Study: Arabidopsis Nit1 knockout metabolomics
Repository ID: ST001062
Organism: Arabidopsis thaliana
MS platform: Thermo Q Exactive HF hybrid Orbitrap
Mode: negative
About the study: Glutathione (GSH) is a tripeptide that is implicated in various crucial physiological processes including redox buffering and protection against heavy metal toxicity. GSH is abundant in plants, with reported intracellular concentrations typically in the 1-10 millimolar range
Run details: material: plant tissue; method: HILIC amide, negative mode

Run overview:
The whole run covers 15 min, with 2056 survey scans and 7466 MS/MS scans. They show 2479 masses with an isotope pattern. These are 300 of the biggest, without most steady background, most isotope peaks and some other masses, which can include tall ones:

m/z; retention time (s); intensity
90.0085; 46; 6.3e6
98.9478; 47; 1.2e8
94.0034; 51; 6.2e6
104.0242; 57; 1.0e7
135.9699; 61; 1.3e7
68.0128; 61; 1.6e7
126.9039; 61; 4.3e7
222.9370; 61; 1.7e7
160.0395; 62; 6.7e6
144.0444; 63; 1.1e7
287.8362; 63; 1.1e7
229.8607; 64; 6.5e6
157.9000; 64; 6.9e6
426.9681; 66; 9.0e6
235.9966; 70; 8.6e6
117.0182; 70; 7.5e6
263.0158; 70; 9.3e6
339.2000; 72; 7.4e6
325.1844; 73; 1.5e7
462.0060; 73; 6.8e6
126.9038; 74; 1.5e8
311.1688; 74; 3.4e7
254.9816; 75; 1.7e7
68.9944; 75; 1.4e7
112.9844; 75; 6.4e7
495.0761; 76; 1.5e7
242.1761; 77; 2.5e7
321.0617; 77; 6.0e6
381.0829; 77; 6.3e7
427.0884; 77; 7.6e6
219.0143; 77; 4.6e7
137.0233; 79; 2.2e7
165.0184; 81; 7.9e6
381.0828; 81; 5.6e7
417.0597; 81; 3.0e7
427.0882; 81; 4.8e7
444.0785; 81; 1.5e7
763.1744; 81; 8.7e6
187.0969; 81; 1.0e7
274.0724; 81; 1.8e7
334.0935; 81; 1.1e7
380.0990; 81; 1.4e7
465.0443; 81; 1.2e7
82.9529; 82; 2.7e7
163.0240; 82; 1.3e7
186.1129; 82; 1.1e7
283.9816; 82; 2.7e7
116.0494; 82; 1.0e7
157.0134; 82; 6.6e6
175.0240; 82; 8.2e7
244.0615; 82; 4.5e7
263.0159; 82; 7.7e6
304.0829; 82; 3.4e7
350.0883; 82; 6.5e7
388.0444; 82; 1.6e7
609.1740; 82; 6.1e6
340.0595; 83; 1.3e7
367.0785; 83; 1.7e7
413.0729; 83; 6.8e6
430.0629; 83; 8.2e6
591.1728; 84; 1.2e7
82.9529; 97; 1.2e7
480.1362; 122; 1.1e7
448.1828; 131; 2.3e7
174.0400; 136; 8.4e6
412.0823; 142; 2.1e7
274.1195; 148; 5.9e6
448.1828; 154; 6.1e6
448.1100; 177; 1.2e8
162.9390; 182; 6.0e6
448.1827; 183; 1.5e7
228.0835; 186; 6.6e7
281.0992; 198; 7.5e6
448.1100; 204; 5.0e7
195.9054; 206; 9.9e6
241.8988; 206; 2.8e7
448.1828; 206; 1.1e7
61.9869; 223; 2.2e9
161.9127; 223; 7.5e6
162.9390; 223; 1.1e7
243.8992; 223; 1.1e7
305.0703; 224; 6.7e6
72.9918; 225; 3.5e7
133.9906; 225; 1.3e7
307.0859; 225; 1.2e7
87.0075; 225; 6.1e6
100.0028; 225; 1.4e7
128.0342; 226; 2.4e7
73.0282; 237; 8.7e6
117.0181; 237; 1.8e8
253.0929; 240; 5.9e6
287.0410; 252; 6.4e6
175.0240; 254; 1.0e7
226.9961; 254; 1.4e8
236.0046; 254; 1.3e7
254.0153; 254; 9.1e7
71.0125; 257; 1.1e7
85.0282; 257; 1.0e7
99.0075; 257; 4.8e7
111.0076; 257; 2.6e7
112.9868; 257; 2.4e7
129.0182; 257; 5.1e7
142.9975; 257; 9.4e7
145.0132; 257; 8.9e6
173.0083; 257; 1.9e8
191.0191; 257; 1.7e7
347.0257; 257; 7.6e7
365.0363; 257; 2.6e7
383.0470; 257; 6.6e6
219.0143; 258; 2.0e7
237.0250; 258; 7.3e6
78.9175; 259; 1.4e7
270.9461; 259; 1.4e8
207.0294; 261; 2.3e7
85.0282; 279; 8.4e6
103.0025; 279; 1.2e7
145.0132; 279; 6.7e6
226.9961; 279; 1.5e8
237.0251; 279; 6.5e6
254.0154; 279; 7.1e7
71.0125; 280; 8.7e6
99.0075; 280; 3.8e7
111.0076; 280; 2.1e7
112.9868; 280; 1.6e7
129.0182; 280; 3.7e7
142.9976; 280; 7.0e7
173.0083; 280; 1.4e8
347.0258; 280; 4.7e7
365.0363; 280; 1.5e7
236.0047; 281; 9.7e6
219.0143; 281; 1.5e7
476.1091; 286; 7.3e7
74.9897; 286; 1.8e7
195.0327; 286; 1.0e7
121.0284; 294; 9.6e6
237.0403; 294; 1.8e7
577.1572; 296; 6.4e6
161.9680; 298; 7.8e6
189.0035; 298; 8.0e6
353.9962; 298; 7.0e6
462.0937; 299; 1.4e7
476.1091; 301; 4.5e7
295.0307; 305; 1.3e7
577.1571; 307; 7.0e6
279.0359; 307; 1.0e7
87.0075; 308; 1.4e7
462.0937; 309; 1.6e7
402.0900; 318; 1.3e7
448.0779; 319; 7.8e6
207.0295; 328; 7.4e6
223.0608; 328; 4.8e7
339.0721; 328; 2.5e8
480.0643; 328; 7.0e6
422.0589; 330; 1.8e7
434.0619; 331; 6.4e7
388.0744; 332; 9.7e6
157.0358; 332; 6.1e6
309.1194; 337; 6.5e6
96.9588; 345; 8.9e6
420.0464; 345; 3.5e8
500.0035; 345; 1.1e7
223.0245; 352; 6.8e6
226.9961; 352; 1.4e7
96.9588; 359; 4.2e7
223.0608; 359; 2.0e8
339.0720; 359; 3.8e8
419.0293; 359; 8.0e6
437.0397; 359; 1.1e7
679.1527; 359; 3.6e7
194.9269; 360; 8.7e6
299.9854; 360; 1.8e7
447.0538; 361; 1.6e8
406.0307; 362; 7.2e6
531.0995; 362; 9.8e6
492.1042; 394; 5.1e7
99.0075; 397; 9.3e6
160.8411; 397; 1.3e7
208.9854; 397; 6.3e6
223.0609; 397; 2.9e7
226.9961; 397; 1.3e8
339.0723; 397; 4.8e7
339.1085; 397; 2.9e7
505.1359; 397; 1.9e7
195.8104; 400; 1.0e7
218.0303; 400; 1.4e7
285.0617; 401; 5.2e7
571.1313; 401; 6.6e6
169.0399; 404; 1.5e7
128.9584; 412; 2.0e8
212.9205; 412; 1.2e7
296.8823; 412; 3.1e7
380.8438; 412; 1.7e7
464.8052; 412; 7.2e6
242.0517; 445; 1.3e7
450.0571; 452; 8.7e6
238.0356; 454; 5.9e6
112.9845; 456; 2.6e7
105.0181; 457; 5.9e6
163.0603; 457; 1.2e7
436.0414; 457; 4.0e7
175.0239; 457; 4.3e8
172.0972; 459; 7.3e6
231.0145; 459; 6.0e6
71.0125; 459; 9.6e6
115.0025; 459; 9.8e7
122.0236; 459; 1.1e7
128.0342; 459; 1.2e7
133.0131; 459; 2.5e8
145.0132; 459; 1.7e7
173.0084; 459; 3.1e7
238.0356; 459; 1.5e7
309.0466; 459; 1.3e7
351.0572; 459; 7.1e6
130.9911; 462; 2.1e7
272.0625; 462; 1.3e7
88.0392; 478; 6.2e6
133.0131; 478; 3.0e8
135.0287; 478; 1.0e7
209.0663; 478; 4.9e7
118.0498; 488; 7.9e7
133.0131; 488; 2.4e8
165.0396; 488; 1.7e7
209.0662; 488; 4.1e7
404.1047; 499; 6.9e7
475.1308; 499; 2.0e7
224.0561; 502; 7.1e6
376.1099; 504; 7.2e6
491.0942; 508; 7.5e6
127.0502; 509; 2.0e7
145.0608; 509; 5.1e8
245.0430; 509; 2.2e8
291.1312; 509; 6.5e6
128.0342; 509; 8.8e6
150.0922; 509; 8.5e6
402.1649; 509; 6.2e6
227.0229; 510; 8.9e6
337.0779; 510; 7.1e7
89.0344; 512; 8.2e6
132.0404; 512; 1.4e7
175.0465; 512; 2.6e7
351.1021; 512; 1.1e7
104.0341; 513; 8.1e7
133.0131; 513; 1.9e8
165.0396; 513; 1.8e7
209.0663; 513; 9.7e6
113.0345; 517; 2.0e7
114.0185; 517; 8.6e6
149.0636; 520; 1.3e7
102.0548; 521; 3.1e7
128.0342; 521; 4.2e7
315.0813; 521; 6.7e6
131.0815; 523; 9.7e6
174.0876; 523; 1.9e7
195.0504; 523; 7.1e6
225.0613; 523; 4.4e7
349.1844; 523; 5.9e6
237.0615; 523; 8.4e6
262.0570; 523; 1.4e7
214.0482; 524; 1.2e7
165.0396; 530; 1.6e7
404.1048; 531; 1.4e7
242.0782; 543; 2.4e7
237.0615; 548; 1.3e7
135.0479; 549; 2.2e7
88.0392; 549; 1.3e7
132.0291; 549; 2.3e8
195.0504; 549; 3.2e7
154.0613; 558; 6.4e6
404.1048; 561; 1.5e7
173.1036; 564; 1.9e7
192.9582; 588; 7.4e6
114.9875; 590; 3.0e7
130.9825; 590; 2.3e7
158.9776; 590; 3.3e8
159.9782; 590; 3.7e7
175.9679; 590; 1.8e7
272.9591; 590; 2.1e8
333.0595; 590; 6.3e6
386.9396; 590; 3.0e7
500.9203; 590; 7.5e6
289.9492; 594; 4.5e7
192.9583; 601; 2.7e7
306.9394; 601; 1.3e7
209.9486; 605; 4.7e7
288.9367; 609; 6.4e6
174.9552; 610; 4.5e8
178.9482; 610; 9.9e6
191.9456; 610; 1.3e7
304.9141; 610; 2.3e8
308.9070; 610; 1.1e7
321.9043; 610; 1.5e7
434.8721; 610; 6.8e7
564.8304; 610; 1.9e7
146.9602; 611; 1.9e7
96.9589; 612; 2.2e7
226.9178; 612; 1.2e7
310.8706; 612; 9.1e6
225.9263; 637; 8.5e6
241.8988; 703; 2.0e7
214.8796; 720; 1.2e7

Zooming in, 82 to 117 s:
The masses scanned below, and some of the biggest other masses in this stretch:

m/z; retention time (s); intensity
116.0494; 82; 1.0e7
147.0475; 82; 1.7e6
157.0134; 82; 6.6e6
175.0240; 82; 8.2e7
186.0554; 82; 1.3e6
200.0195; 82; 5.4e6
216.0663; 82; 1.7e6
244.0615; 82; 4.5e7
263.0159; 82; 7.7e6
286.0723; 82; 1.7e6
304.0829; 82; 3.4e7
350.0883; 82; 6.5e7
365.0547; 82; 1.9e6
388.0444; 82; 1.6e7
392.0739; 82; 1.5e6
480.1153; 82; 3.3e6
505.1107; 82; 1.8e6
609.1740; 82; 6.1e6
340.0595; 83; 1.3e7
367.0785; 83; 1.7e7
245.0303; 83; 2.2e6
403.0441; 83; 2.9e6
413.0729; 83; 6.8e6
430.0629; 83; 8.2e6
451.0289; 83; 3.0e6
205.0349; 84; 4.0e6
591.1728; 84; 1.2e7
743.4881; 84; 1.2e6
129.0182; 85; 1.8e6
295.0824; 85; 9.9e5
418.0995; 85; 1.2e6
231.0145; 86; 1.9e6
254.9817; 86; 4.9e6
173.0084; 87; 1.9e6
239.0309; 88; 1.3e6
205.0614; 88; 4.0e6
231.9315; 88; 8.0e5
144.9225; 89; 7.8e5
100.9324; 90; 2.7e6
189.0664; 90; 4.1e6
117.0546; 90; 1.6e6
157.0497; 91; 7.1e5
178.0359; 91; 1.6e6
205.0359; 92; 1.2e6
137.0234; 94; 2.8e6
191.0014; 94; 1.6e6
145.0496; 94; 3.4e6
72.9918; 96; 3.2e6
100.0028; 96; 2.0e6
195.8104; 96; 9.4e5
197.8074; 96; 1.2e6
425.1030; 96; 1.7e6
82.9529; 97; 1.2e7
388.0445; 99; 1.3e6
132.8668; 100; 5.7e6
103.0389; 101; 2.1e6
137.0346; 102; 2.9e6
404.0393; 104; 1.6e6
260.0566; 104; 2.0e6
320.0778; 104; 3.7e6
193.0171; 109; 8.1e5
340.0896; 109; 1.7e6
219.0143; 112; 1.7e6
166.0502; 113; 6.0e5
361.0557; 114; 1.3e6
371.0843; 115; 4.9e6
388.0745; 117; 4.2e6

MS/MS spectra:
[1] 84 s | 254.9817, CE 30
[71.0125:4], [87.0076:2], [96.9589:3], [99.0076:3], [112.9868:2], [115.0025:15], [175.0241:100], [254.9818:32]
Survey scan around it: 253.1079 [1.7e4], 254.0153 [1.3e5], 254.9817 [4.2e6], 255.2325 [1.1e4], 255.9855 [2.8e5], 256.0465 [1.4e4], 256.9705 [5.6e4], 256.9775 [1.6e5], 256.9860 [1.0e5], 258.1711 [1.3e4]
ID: C6H7O9S-; most likely C6H8O9S as [M-H]-. No structure assigned.
Possible structures for C6H8O9S [M-H]- (probability):
- ascorbic acid 2-sulfate, O=C1OC(C(O)CO)C(O)=C1OS(=O)(=O)O (0.26)
- Ascorbic acid 3-sulfate, O=C1OC(C(O)CO)C(OS(=O)(=O)O)=C1O (0.08)
- not listed (0.66)
Peaks:
- 71.0125 C3H3O2- (loss of C3H4O7S)
- 115.0025 C4H3O4- (loss of C2H4O5S)
- 175.0241 C6H7O6- (loss of SO3)
- 254.9818 C6H7O9S- (precursor)

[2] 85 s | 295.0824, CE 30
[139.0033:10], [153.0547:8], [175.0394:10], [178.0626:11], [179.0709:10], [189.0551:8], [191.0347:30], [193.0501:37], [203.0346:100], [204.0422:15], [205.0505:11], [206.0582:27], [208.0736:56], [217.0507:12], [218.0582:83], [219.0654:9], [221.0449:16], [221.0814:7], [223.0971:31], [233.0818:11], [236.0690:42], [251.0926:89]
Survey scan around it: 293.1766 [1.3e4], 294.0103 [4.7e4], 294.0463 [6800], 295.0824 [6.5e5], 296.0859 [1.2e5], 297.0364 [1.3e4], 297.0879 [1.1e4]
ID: Ion formula C14H15O7-; adduct and structure open.
Peaks:
- 153.0547 C8H9O3- (loss of C6H6O4)
- 175.0394 C10H7O3- (loss of C4H8O4)
- 178.0626 C10H10O3-•
- 179.0709 C10H11O3- (loss of C4H4O4)
- 189.0551 C11H9O3- (loss of C3H6O4)
- 191.0347 C10H7O4- (loss of C4H8O3)
- 193.0501 C10H9O4- (loss of C4H6O3)
- 203.0346 C11H7O4- (loss of C3H8O3)
- 204.0422 C11H8O4-•
- 206.0582 C11H10O4-•
- 208.0736 C11H12O4-•
- 219.0654 C12H11O4- (loss of C2H4O3)
- 221.0449 C11H9O5- (loss of C3H6O2)
- 221.0814 C12H13O4- (loss of C2H2O3)
- 223.0971 C12H15O4- (loss of C2O3)

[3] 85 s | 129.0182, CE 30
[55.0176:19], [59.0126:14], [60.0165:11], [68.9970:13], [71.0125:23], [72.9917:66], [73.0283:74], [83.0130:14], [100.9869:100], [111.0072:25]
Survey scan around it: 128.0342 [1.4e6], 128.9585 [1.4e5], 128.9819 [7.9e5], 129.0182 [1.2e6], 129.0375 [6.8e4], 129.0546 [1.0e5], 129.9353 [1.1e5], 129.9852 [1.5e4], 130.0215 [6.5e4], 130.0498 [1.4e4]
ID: Ion formula C5H5O4-; adduct and structure open.
Peaks:
- 55.0176 C3H3O- (loss of C2H2O3)
- 59.0126 C2H3O2- (loss of C3H2O2)
- 68.9970 C3HO2- (loss of C2H4O2)
- 71.0125 C3H3O2- (loss of C2H2O2)
- 72.9917 C2HO3- (loss of C3H4O)
- 73.0283 C3H5O2- (loss of C2O2)
- 83.0130 C4H3O2- (loss of CH2O2)
- 100.9869 C3HO4- (loss of C2H4)
- 111.0072 C5H3O3- (loss of H2O)

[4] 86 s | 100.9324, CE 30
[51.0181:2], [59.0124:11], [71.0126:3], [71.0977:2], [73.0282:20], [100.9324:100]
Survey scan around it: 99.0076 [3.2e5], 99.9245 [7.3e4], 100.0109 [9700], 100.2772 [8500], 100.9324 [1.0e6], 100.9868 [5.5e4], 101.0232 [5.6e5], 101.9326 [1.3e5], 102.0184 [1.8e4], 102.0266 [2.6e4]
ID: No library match. No formula scored well.

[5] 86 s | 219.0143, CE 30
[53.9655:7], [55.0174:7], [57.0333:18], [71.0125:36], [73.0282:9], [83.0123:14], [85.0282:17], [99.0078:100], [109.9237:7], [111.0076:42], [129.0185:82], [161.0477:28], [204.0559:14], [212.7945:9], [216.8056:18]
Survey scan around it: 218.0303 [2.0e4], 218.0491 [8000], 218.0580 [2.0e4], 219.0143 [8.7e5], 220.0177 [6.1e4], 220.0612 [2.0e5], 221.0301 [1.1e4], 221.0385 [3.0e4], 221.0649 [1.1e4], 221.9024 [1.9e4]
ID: Ion formula C7H7O8-; adduct and structure open.
Peaks:
- 55.0174 C3H3O- (loss of C4H4O7)
- 57.0333 C3H5O- (loss of C4H2O7)
- 71.0125 C3H3O2- (loss of C4H4O6)
- 73.0282 C3H5O2- (loss of C4H2O6)
- 83.0123 C4H3O2- (loss of C3H4O6)
- 85.0282 C4H5O2- (loss of C3H2O6)
- 99.0078 C4H3O3- (loss of C3H4O5)
- 111.0076 C5H3O3- (loss of C2H4O5)
- 129.0185 C5H5O4- (loss of C2H2O4)

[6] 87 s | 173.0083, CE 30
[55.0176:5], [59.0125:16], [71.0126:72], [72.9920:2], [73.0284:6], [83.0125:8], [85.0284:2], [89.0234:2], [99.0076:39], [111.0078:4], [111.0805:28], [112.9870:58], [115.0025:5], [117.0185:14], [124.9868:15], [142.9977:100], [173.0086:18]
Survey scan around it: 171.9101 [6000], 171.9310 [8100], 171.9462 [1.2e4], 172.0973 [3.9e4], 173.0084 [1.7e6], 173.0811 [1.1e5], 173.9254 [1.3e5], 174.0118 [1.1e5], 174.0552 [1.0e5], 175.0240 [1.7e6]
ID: Putatively Dehydroascorbic acid (C6H6O6, [M-H]-): O=C1OC(C(O)CO)C(=O)C1=O. (Organoheterocyclic compounds / Lactones).
Peaks:
- 55.0176 C3H3O- (loss of C3H2O5)
- 59.0125 C2H3O2- acetate or sugar cross-ring ion
- 71.0126 C3H3O2- (loss of C3H2O4)
- 72.9920 C2HO3- (loss of C4H4O3)
- 73.0284 C3H5O2- (loss of C3O4)
- 83.0125 C4H3O2- (loss of C2H2O4)
- 85.0284 C4H5O2- (loss of C2O4)
- 99.0076 C4H3O3- (loss of C2H2O3)
- 111.0078 C5H3O3- (loss of CH2O3)
- 112.9870 C4HO4- (*C1OC(=O)C(=O)C1=O)
- 115.0025 C4H3O4- (loss of C2H2O2)
- 142.9977 C5H3O5- (loss of CH2O)
- 173.0086 C6H5O6- (precursor)

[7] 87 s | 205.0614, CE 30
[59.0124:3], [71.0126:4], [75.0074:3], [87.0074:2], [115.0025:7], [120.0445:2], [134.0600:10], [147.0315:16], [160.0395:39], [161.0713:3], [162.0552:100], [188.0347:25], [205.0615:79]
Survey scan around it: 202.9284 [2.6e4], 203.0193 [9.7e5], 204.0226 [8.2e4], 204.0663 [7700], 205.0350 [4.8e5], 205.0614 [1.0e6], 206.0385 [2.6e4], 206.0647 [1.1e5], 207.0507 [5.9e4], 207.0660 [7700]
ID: C10H9N2O3-; most likely C10H10N2O3 as [M-H]-. No structure assigned.
Possible structures for C10H10N2O3 [M-H]- (probability):
- 2-[(3R)-2,4-dihydroxy-3H-indol-3-yl]acetamide, NC(=O)CC1C(=O)Nc2cccc(O)c21 (0.11)
- 2-(4-hydroxy-2-oxo-1,3-dihydroindol-5-yl)acetamide, NC(=O)Cc1ccc2c(c1O)CC(=O)N2 (0.04)
- not listed (0.85)
Peaks:
- 134.0600 C8H8NO- (loss of C2HNO2)
- 147.0315 C8H5NO2-•
- 160.0395 C9H6NO2- (loss of CH3NO)
- 162.0552 C9H8NO2- (loss of HNCO)
- 188.0347 C10H6NO3- (loss of NH3)
- 205.0615 C10H9N2O3- (precursor)

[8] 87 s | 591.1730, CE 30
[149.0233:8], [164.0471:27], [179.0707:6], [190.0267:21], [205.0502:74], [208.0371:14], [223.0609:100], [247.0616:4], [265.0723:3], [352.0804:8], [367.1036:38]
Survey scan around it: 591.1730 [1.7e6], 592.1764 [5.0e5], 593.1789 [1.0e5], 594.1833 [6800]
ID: Ion formula C28H31O14-; adduct and structure open. Class: Cinnamic acids and derivatives.
Peaks:
- 149.0233 C8H5O3-
- 164.0471 C9H8O3-•
- 179.0707 C10H11O3-
- 190.0267 C10H6O4-•
- 205.0502 C11H9O4-
- 208.0371 C10H8O5-•
- 223.0609 C11H11O5-

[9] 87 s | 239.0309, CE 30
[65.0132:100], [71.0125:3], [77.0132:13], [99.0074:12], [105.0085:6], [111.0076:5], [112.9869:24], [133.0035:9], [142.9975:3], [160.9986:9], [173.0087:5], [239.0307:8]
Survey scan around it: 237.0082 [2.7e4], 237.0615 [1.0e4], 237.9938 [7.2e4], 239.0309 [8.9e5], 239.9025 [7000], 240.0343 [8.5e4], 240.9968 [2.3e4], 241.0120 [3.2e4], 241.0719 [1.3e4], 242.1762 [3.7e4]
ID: C9H7N2O6-; most likely C9H8N2O6 as [M-H]-. No structure assigned.
Peaks:
- 65.0132 C3HN2- (loss of C6H6O6)
- 77.0132 C4HN2- (loss of C5H6O6)
- 99.0074 C4H3O3- (loss of C5H4N2O3)
- 111.0076 C5H3O3- (loss of C4H4N2O3)
- 112.9869 C4HO4- (loss of C5H6N2O2)
- 173.0087 C6H5O6- (loss of C3H2N2)
- 239.0307 C9H7N2O6- (precursor)

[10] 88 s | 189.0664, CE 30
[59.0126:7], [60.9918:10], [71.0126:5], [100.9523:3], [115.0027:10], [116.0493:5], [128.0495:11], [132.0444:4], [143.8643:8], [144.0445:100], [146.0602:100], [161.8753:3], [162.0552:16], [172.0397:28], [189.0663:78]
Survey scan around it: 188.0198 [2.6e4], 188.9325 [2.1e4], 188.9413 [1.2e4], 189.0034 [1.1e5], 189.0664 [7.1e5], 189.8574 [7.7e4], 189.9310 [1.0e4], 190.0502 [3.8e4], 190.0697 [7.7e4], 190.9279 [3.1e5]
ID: C10H9N2O2-; most likely C10H10N2O2 as [M-H]-. No structure assigned. Class: Indoles and derivatives.
Possible structures for C10H10N2O2 [M-H]- (probability):
- 2-(2-hydroxy-1H-indol-3-yl)acetamide, NC(=O)Cc1c(O)[nH]c2ccccc12 (0.27)
- 2-(4-hydroxy-1H-indol-3-yl)acetamide, NC(=O)Cc1c[nH]c2cccc(O)c12 (0.17)
- 2-(1-hydroxyindol-3-yl)acetamide, NC(=O)Cc1cn(O)c2ccccc12 (0.04)
- 2-(5-hydroxy-1H-indol-3-yl)acetamide, NC(=O)Cc1c[nH]c2ccc(O)cc12 (0.04)
- NC(=O)Cc1c[nH]c2c(O)cccc12 (in silico) (0.03)
- not listed (0.45)
Peaks:
- 59.0126 C2H3O2- (loss of C8H6N2)
- 71.0126 C3H3O2- (loss of C7H6N2)
- 116.0493 C8H6N- (loss of C2H3NO2)
- 128.0495 C9H6N- (loss of CH3NO2)
- 132.0444 C8H6NO- (loss of C2H3NO)
- 144.0445 C9H6NO- (loss of CH3NO)
- 146.0602 C9H8NO- (loss of HNCO)
- 162.0552 C9H8NO2- (loss of HCN)
- 172.0397 C10H6NO2- (loss of NH3)
- 189.0663 C10H9N2O2- (precursor)

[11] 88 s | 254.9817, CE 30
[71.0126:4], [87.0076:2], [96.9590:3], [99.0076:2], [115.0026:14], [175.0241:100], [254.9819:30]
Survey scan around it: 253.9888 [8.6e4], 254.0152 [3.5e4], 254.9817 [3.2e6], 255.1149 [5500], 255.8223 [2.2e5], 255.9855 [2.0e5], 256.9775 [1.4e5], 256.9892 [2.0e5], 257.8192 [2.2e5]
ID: C6H7O9S-; most likely C6H8O9S as [M-H]-. No structure assigned.
Possible structures for C6H8O9S [M-H]- (probability):
- ascorbic acid 2-sulfate, O=C1OC(C(O)CO)C(O)=C1OS(=O)(=O)O (0.26)
- Ascorbic acid 3-sulfate, O=C1OC(C(O)CO)C(OS(=O)(=O)O)=C1O (0.08)
- not listed (0.66)
Peaks:
- 115.0026 C4H3O4- (loss of C2H4O5S)
- 175.0241 C6H7O6- (loss of SO3)
- 254.9819 C6H7O9S- (precursor)

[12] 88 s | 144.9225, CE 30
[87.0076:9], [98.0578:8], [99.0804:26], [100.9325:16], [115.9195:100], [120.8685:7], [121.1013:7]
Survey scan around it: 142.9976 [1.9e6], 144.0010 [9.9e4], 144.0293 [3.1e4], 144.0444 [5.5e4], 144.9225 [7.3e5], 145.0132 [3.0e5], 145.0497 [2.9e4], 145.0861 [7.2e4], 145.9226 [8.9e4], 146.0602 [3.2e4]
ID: Reads as inorganic or metal-containing ion.

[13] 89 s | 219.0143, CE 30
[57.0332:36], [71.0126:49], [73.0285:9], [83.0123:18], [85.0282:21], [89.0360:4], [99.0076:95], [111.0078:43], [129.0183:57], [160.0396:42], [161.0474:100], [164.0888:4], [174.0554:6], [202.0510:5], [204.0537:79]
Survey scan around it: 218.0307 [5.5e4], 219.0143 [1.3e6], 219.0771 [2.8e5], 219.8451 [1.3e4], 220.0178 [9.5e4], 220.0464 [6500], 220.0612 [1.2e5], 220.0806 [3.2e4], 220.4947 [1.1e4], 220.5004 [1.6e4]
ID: Ion formula C7H7O8-; adduct and structure open.
Peaks:
- 57.0332 C3H5O- (loss of C4H2O7)
- 71.0126 C3H3O2- (loss of C4H4O6)
- 73.0285 C3H5O2- (loss of C4H2O6)
- 83.0123 C4H3O2- (loss of C3H4O6)
- 85.0282 C4H5O2- (loss of C3H2O6)
- 99.0076 C4H3O3- (loss of C3H4O5)
- 111.0078 C5H3O3- (loss of C2H4O5)
- 129.0183 C5H5O4- (loss of C2H2O4)

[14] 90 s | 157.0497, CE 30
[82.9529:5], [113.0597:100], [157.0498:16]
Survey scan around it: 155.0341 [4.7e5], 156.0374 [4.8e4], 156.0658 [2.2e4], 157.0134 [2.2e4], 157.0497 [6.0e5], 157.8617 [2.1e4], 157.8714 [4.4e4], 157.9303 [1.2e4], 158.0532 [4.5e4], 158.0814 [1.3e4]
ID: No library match. Tentative formulas, best first: C7H9O4- 0.67. Precursor loses CO2 to 113.0597.

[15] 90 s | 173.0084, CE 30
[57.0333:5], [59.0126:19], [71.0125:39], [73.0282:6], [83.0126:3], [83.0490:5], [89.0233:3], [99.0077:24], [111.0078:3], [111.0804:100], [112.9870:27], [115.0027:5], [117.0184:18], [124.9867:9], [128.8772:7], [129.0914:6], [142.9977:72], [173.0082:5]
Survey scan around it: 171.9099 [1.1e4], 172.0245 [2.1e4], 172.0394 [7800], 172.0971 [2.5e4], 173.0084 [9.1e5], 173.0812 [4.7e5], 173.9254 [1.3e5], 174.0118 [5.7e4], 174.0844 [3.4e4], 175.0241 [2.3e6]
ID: Ion formula C6H5O6-; adduct and structure open.
Peaks:
- 57.0333 C3H5O- (loss of C3O5)
- 59.0126 C2H3O2- (loss of C4H2O4)
- 71.0125 C3H3O2- (loss of C3H2O4)
- 73.0282 C3H5O2- (loss of C3O4)
- 99.0077 C4H3O3- (loss of C2H2O3)
- 112.9870 C4HO4- (loss of C2H4O2)
- 115.0027 C4H3O4- (loss of C2H2O2)
- 117.0184 C4H5O4- (loss of C2O2)
- 142.9977 C5H3O5- (loss of CH2O)
- 173.0082 C6H5O6- (precursor)

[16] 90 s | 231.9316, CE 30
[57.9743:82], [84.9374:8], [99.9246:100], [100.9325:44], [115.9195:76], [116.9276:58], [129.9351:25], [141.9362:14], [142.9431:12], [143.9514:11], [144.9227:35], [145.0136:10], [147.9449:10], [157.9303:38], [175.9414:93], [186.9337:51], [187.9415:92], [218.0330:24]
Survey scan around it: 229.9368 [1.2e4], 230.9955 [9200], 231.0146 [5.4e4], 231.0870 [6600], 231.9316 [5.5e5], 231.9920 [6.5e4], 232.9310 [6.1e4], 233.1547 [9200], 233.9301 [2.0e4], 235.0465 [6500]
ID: Reads as inorganic or metal-containing ion.

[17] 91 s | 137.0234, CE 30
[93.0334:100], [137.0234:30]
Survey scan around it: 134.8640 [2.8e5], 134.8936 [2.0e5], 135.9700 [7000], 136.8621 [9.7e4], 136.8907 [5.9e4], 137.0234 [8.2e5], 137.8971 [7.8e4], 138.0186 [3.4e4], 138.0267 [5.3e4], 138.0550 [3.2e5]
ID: Best ion formula, uncertain: C7H5O3-. A better scan would help confirm this.
Possible structures for C7H6O3 [M-H]- (probability):
- Salicylic acid, O=C(O)c1ccccc1O (0.23)
- 4-Hydroxybenzoic acid, O=C(O)c1ccc(O)cc1 (0.12)
- O=C(O)C1=CC(=CO)C=C1 (0.07)
- 3-hydroxybenzoic acid, O=C(O)c1cccc(O)c1 (0.07)
- not listed (0.51)
Peaks:
- 93.0334 C6H5O- (loss of CO2)
- 137.0234 C7H5O3- (precursor)

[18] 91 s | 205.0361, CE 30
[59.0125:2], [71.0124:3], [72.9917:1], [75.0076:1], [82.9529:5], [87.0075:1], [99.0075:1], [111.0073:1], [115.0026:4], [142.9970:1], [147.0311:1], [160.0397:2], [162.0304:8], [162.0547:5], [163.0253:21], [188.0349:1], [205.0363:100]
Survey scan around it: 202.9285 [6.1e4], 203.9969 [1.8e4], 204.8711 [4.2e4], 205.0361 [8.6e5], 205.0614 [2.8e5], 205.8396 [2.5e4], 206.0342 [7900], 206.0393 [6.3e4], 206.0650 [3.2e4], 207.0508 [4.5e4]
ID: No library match. No formula scored well. Small ions: 115.0026 C4H3O4-, 71.0124 C3H3O2-, 59.0125 C2H3O2-.

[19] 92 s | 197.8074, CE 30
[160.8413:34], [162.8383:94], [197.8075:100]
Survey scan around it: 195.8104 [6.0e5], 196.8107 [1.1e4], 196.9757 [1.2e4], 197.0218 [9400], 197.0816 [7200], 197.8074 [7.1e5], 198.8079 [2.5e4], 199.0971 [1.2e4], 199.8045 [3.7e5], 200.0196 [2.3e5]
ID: Reads as inorganic or metal-containing ion. A better scan would help confirm this.

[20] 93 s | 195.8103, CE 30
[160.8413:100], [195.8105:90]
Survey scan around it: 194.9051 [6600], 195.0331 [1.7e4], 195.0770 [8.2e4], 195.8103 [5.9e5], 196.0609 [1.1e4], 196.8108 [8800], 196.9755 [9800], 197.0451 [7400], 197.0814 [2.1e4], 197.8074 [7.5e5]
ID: Reads as inorganic or metal-containing ion.

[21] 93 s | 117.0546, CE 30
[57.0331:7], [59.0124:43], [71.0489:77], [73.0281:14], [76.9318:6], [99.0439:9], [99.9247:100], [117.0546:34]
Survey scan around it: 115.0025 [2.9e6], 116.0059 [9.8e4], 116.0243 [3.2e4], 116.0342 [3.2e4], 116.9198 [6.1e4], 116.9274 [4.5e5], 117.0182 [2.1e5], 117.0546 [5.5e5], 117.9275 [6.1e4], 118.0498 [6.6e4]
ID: Ion formula C5H9O3-; adduct and structure open. The spectrum may be mixed.
Peaks:
- 57.0331 C3H5O- (loss of C2H4O2)
- 59.0124 C2H3O2- (loss of C3H6O)
- 71.0489 C4H7O- (loss of CH2O2)
- 73.0281 C3H5O2- (loss of C2H4O)
- 99.0439 C5H7O2- (loss of H2O)
- 117.0546 C5H9O3- (precursor)

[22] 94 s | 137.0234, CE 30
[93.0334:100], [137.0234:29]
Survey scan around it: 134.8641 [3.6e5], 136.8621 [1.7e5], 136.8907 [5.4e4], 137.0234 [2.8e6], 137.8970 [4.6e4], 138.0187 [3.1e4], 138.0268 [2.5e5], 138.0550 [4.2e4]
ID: C7H5O3-; most likely C7H6O3 as [M-H]-. No structure assigned. A better scan would help confirm this.
Possible structures for C7H6O3 [M-H]- (probability):
- Salicylic acid, O=C(O)c1ccccc1O (0.23)
- 4-Hydroxybenzoic acid, O=C(O)c1ccc(O)cc1 (0.12)
- O=C(O)C1=CC(=CO)C=C1 (0.07)
- 3-hydroxybenzoic acid, O=C(O)c1cccc(O)c1 (0.07)
- not listed (0.51)
Peaks:
- 93.0334 C6H5O- (loss of CO2)
- 137.0234 C7H5O3- (precursor)

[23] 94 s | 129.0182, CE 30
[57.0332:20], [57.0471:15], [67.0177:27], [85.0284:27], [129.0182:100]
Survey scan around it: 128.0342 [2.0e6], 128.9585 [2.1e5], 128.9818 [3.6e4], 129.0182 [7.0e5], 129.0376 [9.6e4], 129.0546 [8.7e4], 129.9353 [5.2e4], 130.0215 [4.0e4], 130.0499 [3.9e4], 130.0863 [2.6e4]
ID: Ion formula C5H5O4-; adduct and structure open. A better scan would help confirm this.
Peaks:
- 57.0332 C3H5O- (loss of C2O3)
- 67.0177 C4H3O- (loss of CH2O3)
- 85.0284 C4H5O2- (loss of CO2)
- 129.0182 C5H5O4- (precursor)

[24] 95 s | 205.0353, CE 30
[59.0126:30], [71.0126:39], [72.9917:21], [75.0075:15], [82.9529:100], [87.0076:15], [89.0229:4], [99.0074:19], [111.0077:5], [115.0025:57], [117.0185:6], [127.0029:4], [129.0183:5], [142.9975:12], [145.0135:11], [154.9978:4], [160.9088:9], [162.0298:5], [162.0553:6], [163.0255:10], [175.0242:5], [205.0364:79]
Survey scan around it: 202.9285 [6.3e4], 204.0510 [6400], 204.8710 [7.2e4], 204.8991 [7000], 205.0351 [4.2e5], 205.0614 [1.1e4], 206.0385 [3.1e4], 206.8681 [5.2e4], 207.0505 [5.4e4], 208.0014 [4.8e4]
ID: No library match. No formula scored well. Precursor loses C2H4O2 to 145.0135, C5H8O4 to 72.9917. Small ions: 142.9975 C5H3O5-, 115.0025 C4H3O4-, 111.0077 C5H3O3-, 99.0074 C4H3O3-, 87.0076 C3H3O3-, 75.0075 C2H3O3-, 72.9917 C2HO3-, 71.0126 C3H3O2-, 59.0126 C2H3O2-.

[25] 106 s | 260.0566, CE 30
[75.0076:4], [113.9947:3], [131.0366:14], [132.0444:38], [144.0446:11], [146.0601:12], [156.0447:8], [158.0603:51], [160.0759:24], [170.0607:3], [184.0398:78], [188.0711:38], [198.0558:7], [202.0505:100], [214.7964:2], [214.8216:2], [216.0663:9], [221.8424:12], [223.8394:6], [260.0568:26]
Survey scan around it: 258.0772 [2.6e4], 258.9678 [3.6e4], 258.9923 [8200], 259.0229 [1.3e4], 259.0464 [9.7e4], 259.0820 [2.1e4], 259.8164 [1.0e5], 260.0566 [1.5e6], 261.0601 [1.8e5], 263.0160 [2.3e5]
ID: Ion formula C13H10NO5-; adduct and structure open.
Peaks:
- 75.0076 C2H3O3- (loss of C11H7NO2)
- 131.0366 C8H5NO-•
- 132.0444 C8H6NO- (loss of C5H4O4)
- 144.0446 C9H6NO- (loss of C4H4O4)
- 146.0601 C9H8NO- (loss of C4H2O4)
- 156.0447 C10H6NO- (loss of C3H4O4)
- 158.0603 C10H8NO- (loss of C3H2O4)
- 160.0759 C10H10NO- (loss of C3O4)
- 184.0398 C11H6NO2- (loss of C2H4O3)
- 188.0711 C11H10NO2- (loss of C2O3)
- 202.0505 C11H8NO3- (loss of C2H2O2)
- 216.0663 C12H10NO3- (loss of CO2)
- 260.0568 C13H10NO5- (precursor)

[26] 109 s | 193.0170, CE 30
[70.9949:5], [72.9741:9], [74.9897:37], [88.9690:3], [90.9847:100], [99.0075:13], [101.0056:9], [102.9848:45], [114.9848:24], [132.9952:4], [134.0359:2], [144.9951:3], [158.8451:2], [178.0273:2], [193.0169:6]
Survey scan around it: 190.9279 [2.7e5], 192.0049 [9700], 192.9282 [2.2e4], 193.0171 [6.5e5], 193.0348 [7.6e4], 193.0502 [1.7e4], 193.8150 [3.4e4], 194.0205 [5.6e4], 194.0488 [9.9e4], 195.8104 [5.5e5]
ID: C6H9O5S-; most likely C6H10O5S as [M-H]-. No structure assigned.
Possible structures for C6H10O5S [M-H]- (probability):
- 3,4,5-trihydroxy-6-(hydroxymethyl)oxane-2-thione, OCC1OC(=S)C(O)C(O)C1O (0.40)
- 3,4,5-trihydroxy-6-(hydroxymethyl)thian-2-one, O=C1SC(CO)C(O)C(O)C1O (0.04)
- not listed (0.56)
Peaks:
- 70.9949 C3H3S- (loss of C3H6O5)
- 72.9741 C2HOS- (loss of C4H8O4)
- 74.9897 C2H3OS- (loss of C4H6O4)
- 90.9847 C2H3O2S- (loss of C4H6O3)
- 99.0075 C4H3O3- (loss of C2H6O2S)
- 101.0056 C4H5OS- (loss of C2H4O4)
- 102.9848 C3H3O2S- (loss of C3H6O3)
- 114.9848 C4H3O2S- (loss of C2H6O3)
- 132.9952 C4H5O3S- (loss of C2H4O2)
- 193.0169 C6H9O5S- (precursor)

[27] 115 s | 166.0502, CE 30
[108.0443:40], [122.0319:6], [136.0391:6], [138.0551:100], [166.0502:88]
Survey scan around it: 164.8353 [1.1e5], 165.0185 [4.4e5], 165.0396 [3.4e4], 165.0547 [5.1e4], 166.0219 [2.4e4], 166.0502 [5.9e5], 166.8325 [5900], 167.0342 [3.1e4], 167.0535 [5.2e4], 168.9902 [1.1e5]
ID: Putatively Pyridoxal (C8H9NO3, [M-H]-): Cc1ncc(CO)c(C=O)c1O.
Peaks:
- 108.0443 C6H6NO- (loss of C2H2O2)
- 136.0391 C7H6NO2- (loss of CH2O)
- 138.0551 C7H8NO2- (loss of CO)
- 166.0502 C8H8NO3- (precursor)

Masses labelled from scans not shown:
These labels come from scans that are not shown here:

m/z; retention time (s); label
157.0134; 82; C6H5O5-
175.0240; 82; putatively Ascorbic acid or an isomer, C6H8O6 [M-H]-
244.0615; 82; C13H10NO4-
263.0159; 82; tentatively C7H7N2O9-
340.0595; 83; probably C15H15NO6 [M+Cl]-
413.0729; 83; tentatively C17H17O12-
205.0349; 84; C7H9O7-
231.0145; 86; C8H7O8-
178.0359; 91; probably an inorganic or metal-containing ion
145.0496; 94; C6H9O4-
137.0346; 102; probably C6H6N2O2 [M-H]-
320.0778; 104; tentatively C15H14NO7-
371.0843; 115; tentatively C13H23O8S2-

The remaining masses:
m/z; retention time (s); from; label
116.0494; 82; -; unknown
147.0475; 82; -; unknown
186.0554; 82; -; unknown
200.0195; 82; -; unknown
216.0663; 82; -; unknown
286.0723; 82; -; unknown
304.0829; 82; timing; probably [M-H]- of the molecule that gives 340.0595 (C15H15NO6)
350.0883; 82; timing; probably [M+HCOO]- of the molecule that gives 340.0595 (C15H15NO6)
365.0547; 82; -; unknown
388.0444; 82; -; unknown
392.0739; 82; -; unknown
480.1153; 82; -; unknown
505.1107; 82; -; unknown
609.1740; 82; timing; probably [2M-H]- of the molecule that gives 340.0595 (C15H15NO6)
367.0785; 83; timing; probably [M+NO3]- of the molecule that gives 340.0595 (C15H15NO6)
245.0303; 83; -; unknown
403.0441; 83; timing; probably [M+Cl]- of the molecule that gives 413.0729 (tentatively C16H16O10)
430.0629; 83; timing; probably [M+NO3]- of the molecule that gives 413.0729 (tentatively C16H16O10)
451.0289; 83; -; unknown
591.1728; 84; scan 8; C28H31O14-
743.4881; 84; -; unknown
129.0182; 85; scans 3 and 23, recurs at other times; C5H5O4- (perhaps background, or a peak's tail)
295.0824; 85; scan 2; C14H15O7-
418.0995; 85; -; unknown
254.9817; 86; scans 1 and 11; probably C6H8O9S [M-H]-
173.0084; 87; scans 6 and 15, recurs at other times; putatively Dehydroascorbic acid, C6H6O6 [M-H]- (perhaps background, or a peak's tail)
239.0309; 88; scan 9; probably C9H8N2O6 [M-H]-
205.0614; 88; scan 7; probably C10H10N2O3 [M-H]-
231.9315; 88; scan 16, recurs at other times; probably an inorganic or metal-containing ion (perhaps background, or a peak's tail)
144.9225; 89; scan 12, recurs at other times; probably an inorganic or metal-containing ion (perhaps background, or a peak's tail)
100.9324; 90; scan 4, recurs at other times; unknown (perhaps background, or a peak's tail)
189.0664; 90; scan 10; probably C10H10N2O2 [M-H]-
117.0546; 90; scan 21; C5H9O3- (the spectrum may be mixed)
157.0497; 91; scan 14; unknown
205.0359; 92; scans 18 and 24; unknown
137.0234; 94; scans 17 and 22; probably C7H6O3 [M-H]-
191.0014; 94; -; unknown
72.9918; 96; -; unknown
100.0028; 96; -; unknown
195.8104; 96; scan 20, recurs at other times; probably an inorganic or metal-containing ion (perhaps background, or a peak's tail)
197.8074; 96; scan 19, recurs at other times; probably an inorganic or metal-containing ion (perhaps background, or a peak's tail)
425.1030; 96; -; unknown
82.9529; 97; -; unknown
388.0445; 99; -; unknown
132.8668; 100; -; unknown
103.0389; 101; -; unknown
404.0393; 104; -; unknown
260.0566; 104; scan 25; C13H10NO5-
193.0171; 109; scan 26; probably C6H10O5S [M-H]-
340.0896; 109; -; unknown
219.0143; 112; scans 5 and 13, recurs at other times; C7H7O8- (perhaps background, or a peak's tail)
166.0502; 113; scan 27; putatively Pyridoxal, C8H9NO3 [M-H]-
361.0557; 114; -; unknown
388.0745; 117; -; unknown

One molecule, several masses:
- At 83 s, 5 masses probably come from one molecule, C15H15NO6: 340.0595 [M+Cl]-, 304.0829 [M-H]-, 350.0883 [M+HCOO]-, 367.0785 [M+NO3]- and 609.1740 [2M-H]-.
- At 83 s, 3 masses probably come from one molecule, C16H16O10: 413.0729 [M+HCOO]-, 403.0441 [M+Cl]- and 430.0629 [M+NO3]-.